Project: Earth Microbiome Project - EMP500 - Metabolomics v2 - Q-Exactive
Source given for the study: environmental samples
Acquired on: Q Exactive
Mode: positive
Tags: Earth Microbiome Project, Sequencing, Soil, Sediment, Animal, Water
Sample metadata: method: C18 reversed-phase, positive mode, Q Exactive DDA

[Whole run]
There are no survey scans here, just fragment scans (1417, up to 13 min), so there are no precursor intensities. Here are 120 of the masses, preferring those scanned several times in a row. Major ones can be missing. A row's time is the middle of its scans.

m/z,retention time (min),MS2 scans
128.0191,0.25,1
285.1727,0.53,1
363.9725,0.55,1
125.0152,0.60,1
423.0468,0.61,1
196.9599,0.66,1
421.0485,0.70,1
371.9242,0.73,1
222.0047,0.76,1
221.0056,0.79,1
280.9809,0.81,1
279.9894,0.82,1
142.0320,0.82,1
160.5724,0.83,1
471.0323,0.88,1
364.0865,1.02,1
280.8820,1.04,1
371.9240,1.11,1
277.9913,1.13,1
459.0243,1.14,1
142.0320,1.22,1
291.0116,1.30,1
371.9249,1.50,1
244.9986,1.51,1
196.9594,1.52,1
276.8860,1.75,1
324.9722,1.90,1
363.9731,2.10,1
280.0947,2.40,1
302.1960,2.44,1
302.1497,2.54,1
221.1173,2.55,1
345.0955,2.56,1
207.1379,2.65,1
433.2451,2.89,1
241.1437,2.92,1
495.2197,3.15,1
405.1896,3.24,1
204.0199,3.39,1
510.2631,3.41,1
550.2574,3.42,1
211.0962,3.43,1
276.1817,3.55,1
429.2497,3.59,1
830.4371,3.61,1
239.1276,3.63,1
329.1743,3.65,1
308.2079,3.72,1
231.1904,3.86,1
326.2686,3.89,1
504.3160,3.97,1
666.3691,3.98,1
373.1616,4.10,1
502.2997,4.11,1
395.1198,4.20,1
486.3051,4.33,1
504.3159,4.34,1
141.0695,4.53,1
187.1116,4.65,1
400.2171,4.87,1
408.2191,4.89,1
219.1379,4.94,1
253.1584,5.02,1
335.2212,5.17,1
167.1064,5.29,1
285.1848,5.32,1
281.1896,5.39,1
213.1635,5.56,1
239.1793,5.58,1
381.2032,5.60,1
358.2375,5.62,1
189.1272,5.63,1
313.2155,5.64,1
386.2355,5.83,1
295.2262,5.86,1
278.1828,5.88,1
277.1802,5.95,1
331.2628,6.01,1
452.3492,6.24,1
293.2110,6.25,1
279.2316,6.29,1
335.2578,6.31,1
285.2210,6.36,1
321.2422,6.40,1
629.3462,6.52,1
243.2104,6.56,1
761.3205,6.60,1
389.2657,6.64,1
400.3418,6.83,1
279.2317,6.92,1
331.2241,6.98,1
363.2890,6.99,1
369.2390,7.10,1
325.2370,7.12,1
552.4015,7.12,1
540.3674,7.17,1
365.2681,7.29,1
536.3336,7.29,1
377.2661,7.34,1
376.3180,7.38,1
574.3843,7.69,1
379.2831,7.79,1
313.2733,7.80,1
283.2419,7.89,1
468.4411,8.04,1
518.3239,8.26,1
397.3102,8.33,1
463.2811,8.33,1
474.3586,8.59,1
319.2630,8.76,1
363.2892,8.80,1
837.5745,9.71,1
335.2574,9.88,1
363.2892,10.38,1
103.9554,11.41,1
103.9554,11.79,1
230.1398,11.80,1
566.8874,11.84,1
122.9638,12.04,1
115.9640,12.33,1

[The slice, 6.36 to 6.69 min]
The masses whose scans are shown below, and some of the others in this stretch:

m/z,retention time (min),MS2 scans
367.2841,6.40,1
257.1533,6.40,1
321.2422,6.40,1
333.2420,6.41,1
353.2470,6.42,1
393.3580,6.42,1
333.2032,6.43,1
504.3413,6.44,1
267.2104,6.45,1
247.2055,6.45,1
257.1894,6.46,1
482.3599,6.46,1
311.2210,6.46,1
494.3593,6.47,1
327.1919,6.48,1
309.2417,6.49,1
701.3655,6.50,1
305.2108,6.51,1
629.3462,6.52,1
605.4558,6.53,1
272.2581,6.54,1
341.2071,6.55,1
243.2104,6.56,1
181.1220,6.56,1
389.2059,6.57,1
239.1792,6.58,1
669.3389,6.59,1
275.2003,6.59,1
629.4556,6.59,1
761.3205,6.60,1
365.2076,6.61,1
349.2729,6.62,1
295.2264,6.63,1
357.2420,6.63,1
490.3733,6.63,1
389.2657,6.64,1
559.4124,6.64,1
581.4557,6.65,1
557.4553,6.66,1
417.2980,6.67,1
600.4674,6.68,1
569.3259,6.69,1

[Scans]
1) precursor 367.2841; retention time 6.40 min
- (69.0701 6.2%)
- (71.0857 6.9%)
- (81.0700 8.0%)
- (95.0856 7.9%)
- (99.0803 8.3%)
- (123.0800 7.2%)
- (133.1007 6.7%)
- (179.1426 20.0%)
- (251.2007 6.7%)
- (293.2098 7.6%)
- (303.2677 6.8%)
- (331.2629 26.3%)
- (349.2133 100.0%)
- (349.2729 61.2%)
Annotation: Likely formula C22H38O4 ([M+H]+, ion C22H39O4+). Estimated probability 0.88.
Annotated peaks:
  349.2729 = C22H37O3+
  331.2629 = C22H35O2+
  303.2677 = C21H35O+
  293.2098 = C18H29O3+
  251.2007 = C16H27O2+
  179.1426 = C12H19O+
  133.1007 = C10H13+
  123.0800 = C8H11O+
  99.0803 = C6H11O+
  95.0856 = C7H11+
  81.0700 = C6H9+
  71.0857 = C5H11+
  69.0701 = C5H9+

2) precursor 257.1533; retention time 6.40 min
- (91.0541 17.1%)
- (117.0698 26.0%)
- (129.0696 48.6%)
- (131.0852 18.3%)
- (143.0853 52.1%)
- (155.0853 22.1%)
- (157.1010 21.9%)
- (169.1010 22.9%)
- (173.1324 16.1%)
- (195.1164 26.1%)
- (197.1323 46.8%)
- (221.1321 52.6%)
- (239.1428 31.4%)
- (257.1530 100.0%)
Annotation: Ion formula C17H21O2+; adduct and structure open. Estimated probability 0.99.
Annotated peaks:
  257.1530 = precursor
  239.1428 = C17H19O+
  221.1321 = C17H17+
  197.1323 = C15H17+
  195.1164 = C15H15+
  173.1324 = C13H17+
  169.1010 = C13H13+
  157.1010 = C12H13+
  155.0853 = C12H11+
  143.0853 = C11H11+
  131.0852 = C10H11+
  129.0696 = C10H9+
  117.0698 = C9H9+
  91.0541 = C7H7+

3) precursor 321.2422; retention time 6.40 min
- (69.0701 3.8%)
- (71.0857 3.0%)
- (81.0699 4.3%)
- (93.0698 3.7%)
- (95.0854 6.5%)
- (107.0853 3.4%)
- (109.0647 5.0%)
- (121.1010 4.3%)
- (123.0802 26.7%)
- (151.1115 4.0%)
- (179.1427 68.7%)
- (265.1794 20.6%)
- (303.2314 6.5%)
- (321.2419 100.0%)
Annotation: A weak lead: FA 20:4;O, C20H32O3, [M+H]+. Estimated probability 0.53.
Annotated peaks:
  321.2419 = precursor
  303.2314 = C20H31O2+
  265.1794 = C16H25O3+
  179.1427 = C12H19O+
  151.1115 = C10H15O+
  123.0802 = C8H11O+
  121.1010 = C9H13+
  109.0647 = C7H9O+
  107.0853 = C8H11+
  95.0854 = C7H11+
  93.0698 = C7H9+
  81.0699 = C6H9+
  71.0857 = C5H11+
  69.0701 = C5H9+

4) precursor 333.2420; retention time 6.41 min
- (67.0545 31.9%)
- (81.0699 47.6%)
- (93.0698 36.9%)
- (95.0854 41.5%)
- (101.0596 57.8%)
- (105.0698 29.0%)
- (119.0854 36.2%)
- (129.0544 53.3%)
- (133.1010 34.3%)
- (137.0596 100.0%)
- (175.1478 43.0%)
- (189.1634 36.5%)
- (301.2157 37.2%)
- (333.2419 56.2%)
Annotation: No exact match. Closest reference: FA 20:3 ([M+H-H2O]+ 289.2526), shifted by +43.9898 (+CO2). 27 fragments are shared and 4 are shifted. That gives C21H33O3+. The formula is firmer than the structure.
Annotated peaks:
  333.2419 = precursor
  189.1634 = C14H21+
  175.1478 = C13H19+
  137.0596 = C8H9O2+
  133.1010 = C10H13+
  129.0544 = C6H9O3+
  119.0854 = C9H11+
  105.0698 = C8H9+
  101.0596 = C5H9O2+
  95.0854 = C7H11+
  93.0698 = C7H9+
  81.0699 = C6H9+
  67.0545 = C5H7+

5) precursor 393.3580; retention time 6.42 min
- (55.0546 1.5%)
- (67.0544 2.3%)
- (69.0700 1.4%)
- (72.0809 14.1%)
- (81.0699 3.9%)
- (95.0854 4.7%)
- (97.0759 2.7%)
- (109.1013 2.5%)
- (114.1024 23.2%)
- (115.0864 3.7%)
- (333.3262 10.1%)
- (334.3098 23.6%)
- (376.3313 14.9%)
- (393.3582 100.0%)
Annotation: Likely formula C23H44N4O ([M+H]+, ion C23H45N4O+). Estimated probability 0.90.
Annotated peaks:
  393.3582 = precursor
  376.3313 = C23H42N3O+
  334.3098 = C22H40NO+
  333.3262 = C22H41N2+
  115.0864 = C5H11N2O+
  114.1024 = C5H12N3+
  109.1013 = C8H13+
  97.0759 = C5H9N2+
  95.0854 = C7H11+
  81.0699 = C6H9+
  72.0809 = C4H10N+
  69.0700 = C5H9+
  67.0544 = C5H7+
  55.0546 = C4H7+

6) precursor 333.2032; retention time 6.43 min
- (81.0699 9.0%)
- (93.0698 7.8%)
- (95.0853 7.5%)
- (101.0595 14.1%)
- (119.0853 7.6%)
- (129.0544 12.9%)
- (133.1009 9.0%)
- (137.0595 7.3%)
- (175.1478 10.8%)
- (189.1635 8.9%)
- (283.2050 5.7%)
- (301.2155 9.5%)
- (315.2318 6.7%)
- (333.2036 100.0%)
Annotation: Ion formula C18H30NaO4+; adduct and structure open. This ion alone may not settle the call. Estimated probability 0.95.
Annotated peaks:
  333.2036 = precursor
  189.1635 = C14H21+
  175.1478 = C13H19+
  137.0595 = C8H9O2+
  133.1009 = C10H13+
  129.0544 = C6H9O3+
  119.0853 = C9H11+
  101.0595 = C5H9O2+
  95.0853 = C7H11+
  93.0698 = C7H9+
  81.0699 = C6H9+

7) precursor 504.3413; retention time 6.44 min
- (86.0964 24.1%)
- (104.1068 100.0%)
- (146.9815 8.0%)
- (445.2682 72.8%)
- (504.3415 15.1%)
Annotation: A weak lead: LPC O-16:0, C24H52NO6P, [M+Na]+. Estimated probability 0.64.
Annotated peaks:
  504.3415 = precursor
  445.2682 = C21H43NaO6P+
  146.9815 = C2H5NaO4P+
  104.1068 = C5H14NO+
  86.0964 = C5H12N+

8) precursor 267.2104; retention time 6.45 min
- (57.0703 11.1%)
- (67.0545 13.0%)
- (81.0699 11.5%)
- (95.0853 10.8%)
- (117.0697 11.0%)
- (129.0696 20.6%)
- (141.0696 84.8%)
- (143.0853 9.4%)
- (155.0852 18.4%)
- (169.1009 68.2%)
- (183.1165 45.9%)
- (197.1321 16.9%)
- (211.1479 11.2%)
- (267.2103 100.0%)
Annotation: Ion formula C20H27+; adduct and structure open. Estimated probability 0.98.
Annotated peaks:
  267.2103 = precursor
  211.1479 = C16H19+
  197.1321 = C15H17+
  183.1165 = C14H15+
  169.1009 = C13H13+
  155.0852 = C12H11+
  143.0853 = C11H11+
  141.0696 = C11H9+
  129.0696 = C10H9+
  117.0697 = C9H9+
  95.0853 = C7H11+
  81.0699 = C6H9+
  67.0545 = C5H7+
  57.0703 = C4H9+

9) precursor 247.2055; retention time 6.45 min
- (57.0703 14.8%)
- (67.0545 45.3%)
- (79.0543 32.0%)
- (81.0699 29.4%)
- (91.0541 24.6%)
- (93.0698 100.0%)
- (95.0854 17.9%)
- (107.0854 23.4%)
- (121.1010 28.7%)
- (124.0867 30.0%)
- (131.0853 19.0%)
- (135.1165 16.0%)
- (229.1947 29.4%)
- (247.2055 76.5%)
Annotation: Ion formula C17H27O+; adduct and structure open. Estimated probability 1.00.
Annotated peaks:
  247.2055 = precursor
  229.1947 = C17H25+
  135.1165 = C10H15+
  131.0853 = C10H11+
  121.1010 = C9H13+
  107.0854 = C8H11+
  95.0854 = C7H11+
  93.0698 = C7H9+
  91.0541 = C7H7+
  81.0699 = C6H9+
  79.0543 = C6H7+
  67.0545 = C5H7+
  57.0703 = C4H9+

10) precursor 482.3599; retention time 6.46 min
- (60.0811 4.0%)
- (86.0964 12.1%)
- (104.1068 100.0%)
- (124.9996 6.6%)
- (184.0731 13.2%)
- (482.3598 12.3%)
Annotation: Elutes with scan 7, and together they fit one molecule, C24H52NO6P, as [M+Na]+ there and [M+H]+ here. C24H52NO6P, seen as [M+H]+: LPC O-16:0.
Annotated peaks:
  482.3598 = precursor
  184.0731 = C5H15NO4P+
  124.9996 = C2H6O4P+
  104.1068 = C5H14NO+
  86.0964 = C5H12N+
  60.0811 = C3H10N+

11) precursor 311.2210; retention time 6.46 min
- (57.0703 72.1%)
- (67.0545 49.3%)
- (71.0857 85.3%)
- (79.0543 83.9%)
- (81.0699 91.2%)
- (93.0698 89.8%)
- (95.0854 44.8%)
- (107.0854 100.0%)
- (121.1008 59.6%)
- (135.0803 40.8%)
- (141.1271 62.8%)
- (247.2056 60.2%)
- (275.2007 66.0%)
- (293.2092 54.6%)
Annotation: Ion formula C18H31O4+; adduct and structure open. Estimated probability 0.99.
Annotated peaks:
  275.2007 = C18H27O2+
  247.2056 = C17H27O+
  141.1271 = C9H17O+
  135.0803 = C9H11O+
  121.1008 = C9H13+
  107.0854 = C8H11+
  95.0854 = C7H11+
  93.0698 = C7H9+
  81.0699 = C6H9+
  79.0543 = C6H7+
  71.0857 = C5H11+
  67.0545 = C5H7+
  57.0703 = C4H9+

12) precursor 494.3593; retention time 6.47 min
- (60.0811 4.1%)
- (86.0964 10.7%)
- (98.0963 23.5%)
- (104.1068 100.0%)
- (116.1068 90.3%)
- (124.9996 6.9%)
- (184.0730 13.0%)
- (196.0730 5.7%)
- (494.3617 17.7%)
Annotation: Best ion formula, uncertain: C25H53NO6P+. Estimated probability 0.81. Likely class: Glycerophospholipids.
Annotated peaks:
  494.3617 = precursor
  196.0730 = C6H15NO4P+
  184.0730 = C5H15NO4P+
  124.9996 = C2H6O4P+
  116.1068 = C6H14NO+
  104.1068 = C5H14NO+
  98.0963 = C6H12N+
  86.0964 = C5H12N+
  60.0811 = C3H10N+

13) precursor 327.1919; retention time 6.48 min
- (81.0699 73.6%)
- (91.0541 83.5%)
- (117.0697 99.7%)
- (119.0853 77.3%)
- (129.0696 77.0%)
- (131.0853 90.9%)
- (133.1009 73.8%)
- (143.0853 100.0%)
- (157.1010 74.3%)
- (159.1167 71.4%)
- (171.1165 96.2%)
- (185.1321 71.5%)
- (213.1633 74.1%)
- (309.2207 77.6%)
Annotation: Best ion formula, uncertain: C19H28NaO3+. This ion alone may not settle the call. Estimated probability 0.89.
Annotated peaks:
  213.1633 = C16H21+
  185.1321 = C14H17+
  171.1165 = C13H15+
  159.1167 = C12H15+
  157.1010 = C12H13+
  143.0853 = C11H11+
  133.1009 = C10H13+
  131.0853 = C10H11+
  129.0696 = C10H9+
  119.0853 = C9H11+
  117.0697 = C9H9+
  91.0541 = C7H7+
  81.0699 = C6H9+

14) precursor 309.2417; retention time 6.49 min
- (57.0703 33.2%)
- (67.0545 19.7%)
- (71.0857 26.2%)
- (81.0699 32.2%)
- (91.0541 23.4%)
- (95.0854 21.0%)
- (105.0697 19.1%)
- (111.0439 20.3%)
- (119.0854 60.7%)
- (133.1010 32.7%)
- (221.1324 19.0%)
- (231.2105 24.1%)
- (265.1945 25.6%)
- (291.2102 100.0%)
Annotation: Best ion formula, uncertain: C19H33O3+. This scan alone may not settle the call. Estimated probability 0.81.
Annotated peaks:
  231.2105 = C17H27+
  133.1010 = C10H13+
  119.0854 = C9H11+
  111.0439 = C6H7O2+
  105.0697 = C8H9+
  95.0854 = C7H11+
  91.0541 = C7H7+
  81.0699 = C6H9+
  71.0857 = C5H11+
  67.0545 = C5H7+
  57.0703 = C4H9+

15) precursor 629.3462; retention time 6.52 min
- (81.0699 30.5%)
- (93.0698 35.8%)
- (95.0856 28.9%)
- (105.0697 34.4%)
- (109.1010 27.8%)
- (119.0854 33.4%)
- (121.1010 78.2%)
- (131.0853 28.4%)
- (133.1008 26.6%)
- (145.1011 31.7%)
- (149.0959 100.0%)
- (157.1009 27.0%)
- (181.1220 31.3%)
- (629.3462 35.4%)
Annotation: Formula candidates: C39H49O7+ 0.61. Top candidate: [M+H]+ of C39H48O7. Under C39H49O7+: fragment formulas: 181.1220 C11H17O2+, 157.1009 C12H13+, 149.0959 C10H13O+, 145.1011 C11H13+, 133.1008 C10H13+, 131.0853 C10H11+, 121.1010 C9H13+, 119.0854 C9H11+, 109.1010 C8H13+, 105.0697 C8H9+, 95.0856 C7H11+, 93.0698 C7H9+, 81.0699 C6H9+. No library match.

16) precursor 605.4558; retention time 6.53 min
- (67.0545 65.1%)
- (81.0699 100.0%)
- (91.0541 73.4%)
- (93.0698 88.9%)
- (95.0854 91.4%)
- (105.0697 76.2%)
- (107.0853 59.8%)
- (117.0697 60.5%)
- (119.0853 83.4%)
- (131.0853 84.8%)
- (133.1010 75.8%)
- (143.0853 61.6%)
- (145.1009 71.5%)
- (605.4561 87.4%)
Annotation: Best ion formula, uncertain: C40H61O4+.
Annotated peaks:
  605.4561 = precursor
  145.1009 = C11H13+
  143.0853 = C11H11+
  133.1010 = C10H13+
  131.0853 = C10H11+
  119.0853 = C9H11+
  117.0697 = C9H9+
  107.0853 = C8H11+
  105.0697 = C8H9+
  95.0854 = C7H11+
  93.0698 = C7H9+
  91.0541 = C7H7+
  81.0699 = C6H9+
  67.0545 = C5H7+

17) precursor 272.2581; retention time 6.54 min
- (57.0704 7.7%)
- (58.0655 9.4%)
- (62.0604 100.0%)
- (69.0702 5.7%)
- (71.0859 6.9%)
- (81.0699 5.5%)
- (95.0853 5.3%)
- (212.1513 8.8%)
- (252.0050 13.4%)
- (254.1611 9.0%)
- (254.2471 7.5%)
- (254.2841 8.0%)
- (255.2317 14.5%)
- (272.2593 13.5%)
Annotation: [M+H]+ of NAE 14:0, C16H33NO2 (rule-based lipid annotation). The spectrum gives chain length, not branching or attachment site.
Annotated peaks:
  272.2593 = precursor
  255.2317 = C16H31O2+
  254.2471 = C16H32NO+
  95.0853 = C7H11+
  81.0699 = C6H9+
  71.0859 = C5H11+
  69.0702 = C5H9+
  62.0604 = C2H8NO+
  58.0655 = C3H8N+
  57.0704 = C4H9+

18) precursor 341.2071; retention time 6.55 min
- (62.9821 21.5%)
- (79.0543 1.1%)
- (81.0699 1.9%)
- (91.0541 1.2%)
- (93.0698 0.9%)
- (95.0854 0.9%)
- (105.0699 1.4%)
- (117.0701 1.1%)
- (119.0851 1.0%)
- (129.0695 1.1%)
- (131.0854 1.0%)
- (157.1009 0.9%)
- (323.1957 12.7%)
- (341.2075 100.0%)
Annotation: Best ion formula, uncertain: C17H29N2O5+. The call may need more than this one scan.

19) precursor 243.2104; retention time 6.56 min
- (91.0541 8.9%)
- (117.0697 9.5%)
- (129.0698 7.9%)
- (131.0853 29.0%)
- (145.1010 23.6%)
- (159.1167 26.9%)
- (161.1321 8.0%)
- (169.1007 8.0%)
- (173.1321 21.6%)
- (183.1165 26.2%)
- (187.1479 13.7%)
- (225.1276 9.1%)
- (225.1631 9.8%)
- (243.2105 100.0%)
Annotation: Ion formula C18H27+; adduct and structure open. Estimated probability 1.00.
Ranked candidates for C18H28O [M+H-H2O]+:
  0.04 CCC=CCC=CCC=CC=CC(O)CC=CCC (in silico)
  0.03 CCC=CCC=CC=CC(O)CC=CCC=CCC (in silico)
  0.03 CCC=CCC=CCC=CCC=CC=CC(O)CC (in silico)
  0.90 not listed
Annotated peaks:
  243.2105 = precursor
  187.1479 = C14H19+
  173.1321 = C13H17+
  161.1321 = C12H17+
  159.1167 = C12H15+
  145.1010 = C11H13+
  131.0853 = C10H11+
  129.0698 = C10H9+
  117.0697 = C9H9+
  91.0541 = C7H7+

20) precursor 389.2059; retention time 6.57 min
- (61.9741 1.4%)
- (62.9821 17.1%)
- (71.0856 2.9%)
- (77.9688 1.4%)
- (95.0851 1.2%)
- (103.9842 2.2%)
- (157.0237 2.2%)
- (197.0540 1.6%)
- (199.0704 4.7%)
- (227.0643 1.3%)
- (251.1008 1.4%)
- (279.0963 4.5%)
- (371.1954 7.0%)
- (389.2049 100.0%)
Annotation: Losses from the precursor: H2O to 371.1954. Low-mass fragments fit 95.0851 C7H11+, 71.0856 C5H11+. No confident formula. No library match.

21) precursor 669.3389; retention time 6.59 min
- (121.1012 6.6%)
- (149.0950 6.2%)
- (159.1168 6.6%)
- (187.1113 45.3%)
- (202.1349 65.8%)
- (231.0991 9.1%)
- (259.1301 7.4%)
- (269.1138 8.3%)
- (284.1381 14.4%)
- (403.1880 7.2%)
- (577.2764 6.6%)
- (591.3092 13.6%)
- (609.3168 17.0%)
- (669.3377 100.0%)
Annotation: Best ion formula, uncertain: C39H50NaO8+. Estimated probability 0.53.
Annotated peaks:
  669.3377 = precursor
  609.3168 = C37H46NaO6+
  577.2764 = C32H42NaO8+
  403.1880 = C24H28NaO4+
  284.1381 = C16H21NaO3+•
  269.1138 = C15H18NaO3+
  259.1301 = C14H20NaO3+
  231.0991 = C12H16NaO3+
  202.1349 = C14H18O+•
  187.1113 = C13H15O+
  159.1168 = C12H15+
  149.0950 = C10H13O+
  121.1012 = C9H13+

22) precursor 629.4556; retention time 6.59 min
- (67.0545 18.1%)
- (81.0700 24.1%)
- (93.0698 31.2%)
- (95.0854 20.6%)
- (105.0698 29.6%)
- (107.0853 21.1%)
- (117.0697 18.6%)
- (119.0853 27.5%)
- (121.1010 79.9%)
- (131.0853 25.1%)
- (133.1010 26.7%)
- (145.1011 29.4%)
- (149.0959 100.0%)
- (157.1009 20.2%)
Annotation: Best ion formula, uncertain: C42H61O4+. Estimated probability 0.69.
Annotated peaks:
  157.1009 = C12H13+
  149.0959 = C10H13O+
  145.1011 = C11H13+
  133.1010 = C10H13+
  131.0853 = C10H11+
  121.1010 = C9H13+
  119.0853 = C9H11+
  117.0697 = C9H9+
  107.0853 = C8H11+
  105.0698 = C8H9+
  95.0854 = C7H11+
  93.0698 = C7H9+
  81.0700 = C6H9+
  67.0545 = C5H7+

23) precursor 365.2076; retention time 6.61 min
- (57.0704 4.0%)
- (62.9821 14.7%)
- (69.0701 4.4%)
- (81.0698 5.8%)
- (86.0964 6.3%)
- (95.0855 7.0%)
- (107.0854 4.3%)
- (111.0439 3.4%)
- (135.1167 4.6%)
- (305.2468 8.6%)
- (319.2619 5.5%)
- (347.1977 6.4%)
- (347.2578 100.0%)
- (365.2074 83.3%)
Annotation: Low-mass fragments fit 95.0855 C7H11+, 86.0964 C5H12N+, 81.0698 C6H9+. No confident formula. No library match.

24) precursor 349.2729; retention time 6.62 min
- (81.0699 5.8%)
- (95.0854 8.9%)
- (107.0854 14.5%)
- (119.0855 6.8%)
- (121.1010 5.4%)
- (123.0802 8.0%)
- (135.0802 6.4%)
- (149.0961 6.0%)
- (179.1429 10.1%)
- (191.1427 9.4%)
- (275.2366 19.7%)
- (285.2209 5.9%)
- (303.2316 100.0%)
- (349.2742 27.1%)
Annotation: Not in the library, but it fragments like 6-Oxocativic acid (CC1=CC(=O)C2C(C)(C)CCCC2(C)C1CCC(C)CC(=O)O) offset by +28.0313 = +C2H4. (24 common, 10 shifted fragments) Likely C22H36O3, observed as [M+H]+. The formula is firmer than the structure.
Annotated peaks:
  349.2742 = precursor
  303.2316 = C20H31O2+
  285.2209 = C20H29O+
  275.2366 = C19H31O+
  191.1427 = C13H19O+
  179.1429 = C12H19O+
  149.0961 = C10H13O+
  135.0802 = C9H11O+
  123.0802 = C8H11O+
  121.1010 = C9H13+
  119.0855 = C9H11+
  107.0854 = C8H11+
  95.0854 = C7H11+
  81.0699 = C6H9+

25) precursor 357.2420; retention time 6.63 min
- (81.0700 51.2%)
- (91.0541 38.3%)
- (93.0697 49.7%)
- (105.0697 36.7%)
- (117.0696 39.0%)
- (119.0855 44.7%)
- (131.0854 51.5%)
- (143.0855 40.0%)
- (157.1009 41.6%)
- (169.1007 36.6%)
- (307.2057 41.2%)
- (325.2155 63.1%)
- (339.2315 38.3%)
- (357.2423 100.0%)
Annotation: A weak lead: FA 22:6;O2 methyl ester, C23H34O4, [M+H-H2O]+. Estimated probability 0.51.
Annotated peaks:
  357.2423 = precursor
  339.2315 = C23H31O2+
  325.2155 = C22H29O2+
  307.2057 = C22H27O+
  169.1007 = C13H13+
  157.1009 = C12H13+
  143.0855 = C11H11+
  131.0854 = C10H11+
  119.0855 = C9H11+
  117.0696 = C9H9+
  105.0697 = C8H9+
  93.0697 = C7H9+
  91.0541 = C7H7+
  81.0700 = C6H9+

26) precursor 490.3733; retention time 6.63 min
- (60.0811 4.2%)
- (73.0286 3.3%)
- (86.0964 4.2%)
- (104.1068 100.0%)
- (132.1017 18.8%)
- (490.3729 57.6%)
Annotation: Ion formula C26H52NO7+; adduct and structure open. Estimated probability 0.99.
Annotated peaks:
  490.3729 = precursor
  132.1017 = C6H14NO2+
  104.1068 = C5H14NO+
  86.0964 = C5H12N+
  60.0811 = C3H10N+

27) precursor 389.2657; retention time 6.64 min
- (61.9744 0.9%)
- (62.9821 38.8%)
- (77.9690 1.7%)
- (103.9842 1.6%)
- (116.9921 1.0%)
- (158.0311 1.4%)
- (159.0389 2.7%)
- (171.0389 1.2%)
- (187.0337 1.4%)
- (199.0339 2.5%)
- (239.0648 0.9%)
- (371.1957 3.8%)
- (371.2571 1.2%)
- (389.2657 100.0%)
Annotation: Best ion formula, uncertain: C22H38NaO4+. This ion alone may not settle the call.

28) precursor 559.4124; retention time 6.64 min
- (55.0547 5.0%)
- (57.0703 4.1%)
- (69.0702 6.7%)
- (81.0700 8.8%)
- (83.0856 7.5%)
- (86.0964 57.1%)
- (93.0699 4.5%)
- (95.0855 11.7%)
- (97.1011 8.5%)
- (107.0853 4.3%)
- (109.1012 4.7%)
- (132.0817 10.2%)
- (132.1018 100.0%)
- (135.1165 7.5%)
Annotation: Low-mass fragments fit 135.1165 C10H15+, 132.1018 C6H14NO2+, 97.1011 C7H13+, 95.0855 C7H11+, 86.0964 C5H12N+, 83.0856 C6H11+, 81.0700 C6H9+, 69.0702 C5H9+. Possible markers: 86.0964 (leucine or isoleucine immonium). No confident formula. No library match.

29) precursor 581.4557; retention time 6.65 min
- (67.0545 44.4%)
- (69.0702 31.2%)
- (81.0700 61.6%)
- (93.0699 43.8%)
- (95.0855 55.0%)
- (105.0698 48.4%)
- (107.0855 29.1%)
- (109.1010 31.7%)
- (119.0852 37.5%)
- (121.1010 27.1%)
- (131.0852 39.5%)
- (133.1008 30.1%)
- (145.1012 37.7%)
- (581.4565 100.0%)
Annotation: Ion formula C38H61O4+; adduct and structure open. Estimated probability 0.93.
Annotated peaks:
  581.4565 = precursor
  145.1012 = C11H13+
  133.1008 = C10H13+
  131.0852 = C10H11+
  121.1010 = C9H13+
  119.0852 = C9H11+
  109.1010 = C8H13+
  107.0855 = C8H11+
  105.0698 = C8H9+
  95.0855 = C7H11+
  93.0699 = C7H9+
  81.0700 = C6H9+
  69.0702 = C5H9+
  67.0545 = C5H7+

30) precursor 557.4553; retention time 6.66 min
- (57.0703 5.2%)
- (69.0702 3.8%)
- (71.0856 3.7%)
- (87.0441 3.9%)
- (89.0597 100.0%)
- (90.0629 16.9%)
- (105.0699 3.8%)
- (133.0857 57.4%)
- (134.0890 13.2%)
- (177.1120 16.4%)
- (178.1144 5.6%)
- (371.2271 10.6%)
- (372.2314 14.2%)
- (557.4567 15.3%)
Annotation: Best ion formula, uncertain: C36H61O4+. The call may need more than this one scan. Estimated probability 0.59.
Annotated peaks:
  557.4567 = precursor
  57.0703 = C4H9+

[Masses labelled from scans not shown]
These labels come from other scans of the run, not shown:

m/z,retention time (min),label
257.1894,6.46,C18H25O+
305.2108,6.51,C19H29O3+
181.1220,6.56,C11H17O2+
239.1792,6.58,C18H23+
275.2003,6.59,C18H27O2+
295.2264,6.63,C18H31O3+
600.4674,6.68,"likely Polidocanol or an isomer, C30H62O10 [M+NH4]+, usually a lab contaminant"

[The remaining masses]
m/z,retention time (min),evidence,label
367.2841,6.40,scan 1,probably C22H38O4 [M+H]+
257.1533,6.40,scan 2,C17H21O2+
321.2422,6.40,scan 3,"tentatively FA 20:4;O, C20H32O3 [M+H]+"
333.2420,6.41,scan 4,C21H33O3+
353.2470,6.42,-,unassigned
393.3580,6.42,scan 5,probably C23H44N4O [M+H]+
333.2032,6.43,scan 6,probably C18H30NaO4+
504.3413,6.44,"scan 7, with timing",probably [M+Na]+ of the molecule that gives 482.3599 (putatively LPC O-16:0)
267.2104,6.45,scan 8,C20H27+
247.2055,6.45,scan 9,C17H27O+
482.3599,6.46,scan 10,"putatively LPC O-16:0, C24H52NO6P [M+H]+"
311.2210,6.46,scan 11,C18H31O4+
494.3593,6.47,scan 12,tentatively C25H53NO6P+
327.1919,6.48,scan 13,tentatively C19H28NaO3+
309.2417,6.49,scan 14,tentatively C19H33O3+
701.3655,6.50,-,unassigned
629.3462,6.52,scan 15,unassigned
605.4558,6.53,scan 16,tentatively C40H61O4+
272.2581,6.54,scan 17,"NAE 14:0, C16H33NO2 [M+H]+"
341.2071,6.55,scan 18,tentatively C17H29N2O5+
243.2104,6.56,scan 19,C18H27+
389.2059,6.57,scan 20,unassigned
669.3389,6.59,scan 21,tentatively C39H50NaO8+
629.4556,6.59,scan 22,tentatively C42H61O4+
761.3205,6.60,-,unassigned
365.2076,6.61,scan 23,unassigned
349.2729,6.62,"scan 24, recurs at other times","probably C22H36O3 [M+H]+ (perhaps background, or a peak's tail)"
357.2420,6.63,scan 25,"tentatively FA 22:6;O2 methyl ester, C23H34O4 [M+H-H2O]+"
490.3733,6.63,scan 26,C26H52NO7+
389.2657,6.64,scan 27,tentatively C22H38NaO4+
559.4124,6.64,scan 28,unassigned
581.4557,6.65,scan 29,C38H61O4+
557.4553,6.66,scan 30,tentatively C36H61O4+
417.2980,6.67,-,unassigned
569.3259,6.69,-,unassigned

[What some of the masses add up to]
- At 6.46 min, 2 masses probably come from one molecule, putatively LPC O-16:0 (C24H52NO6P): 482.3599 [M+H]+ and 504.3413 [M+Na]+.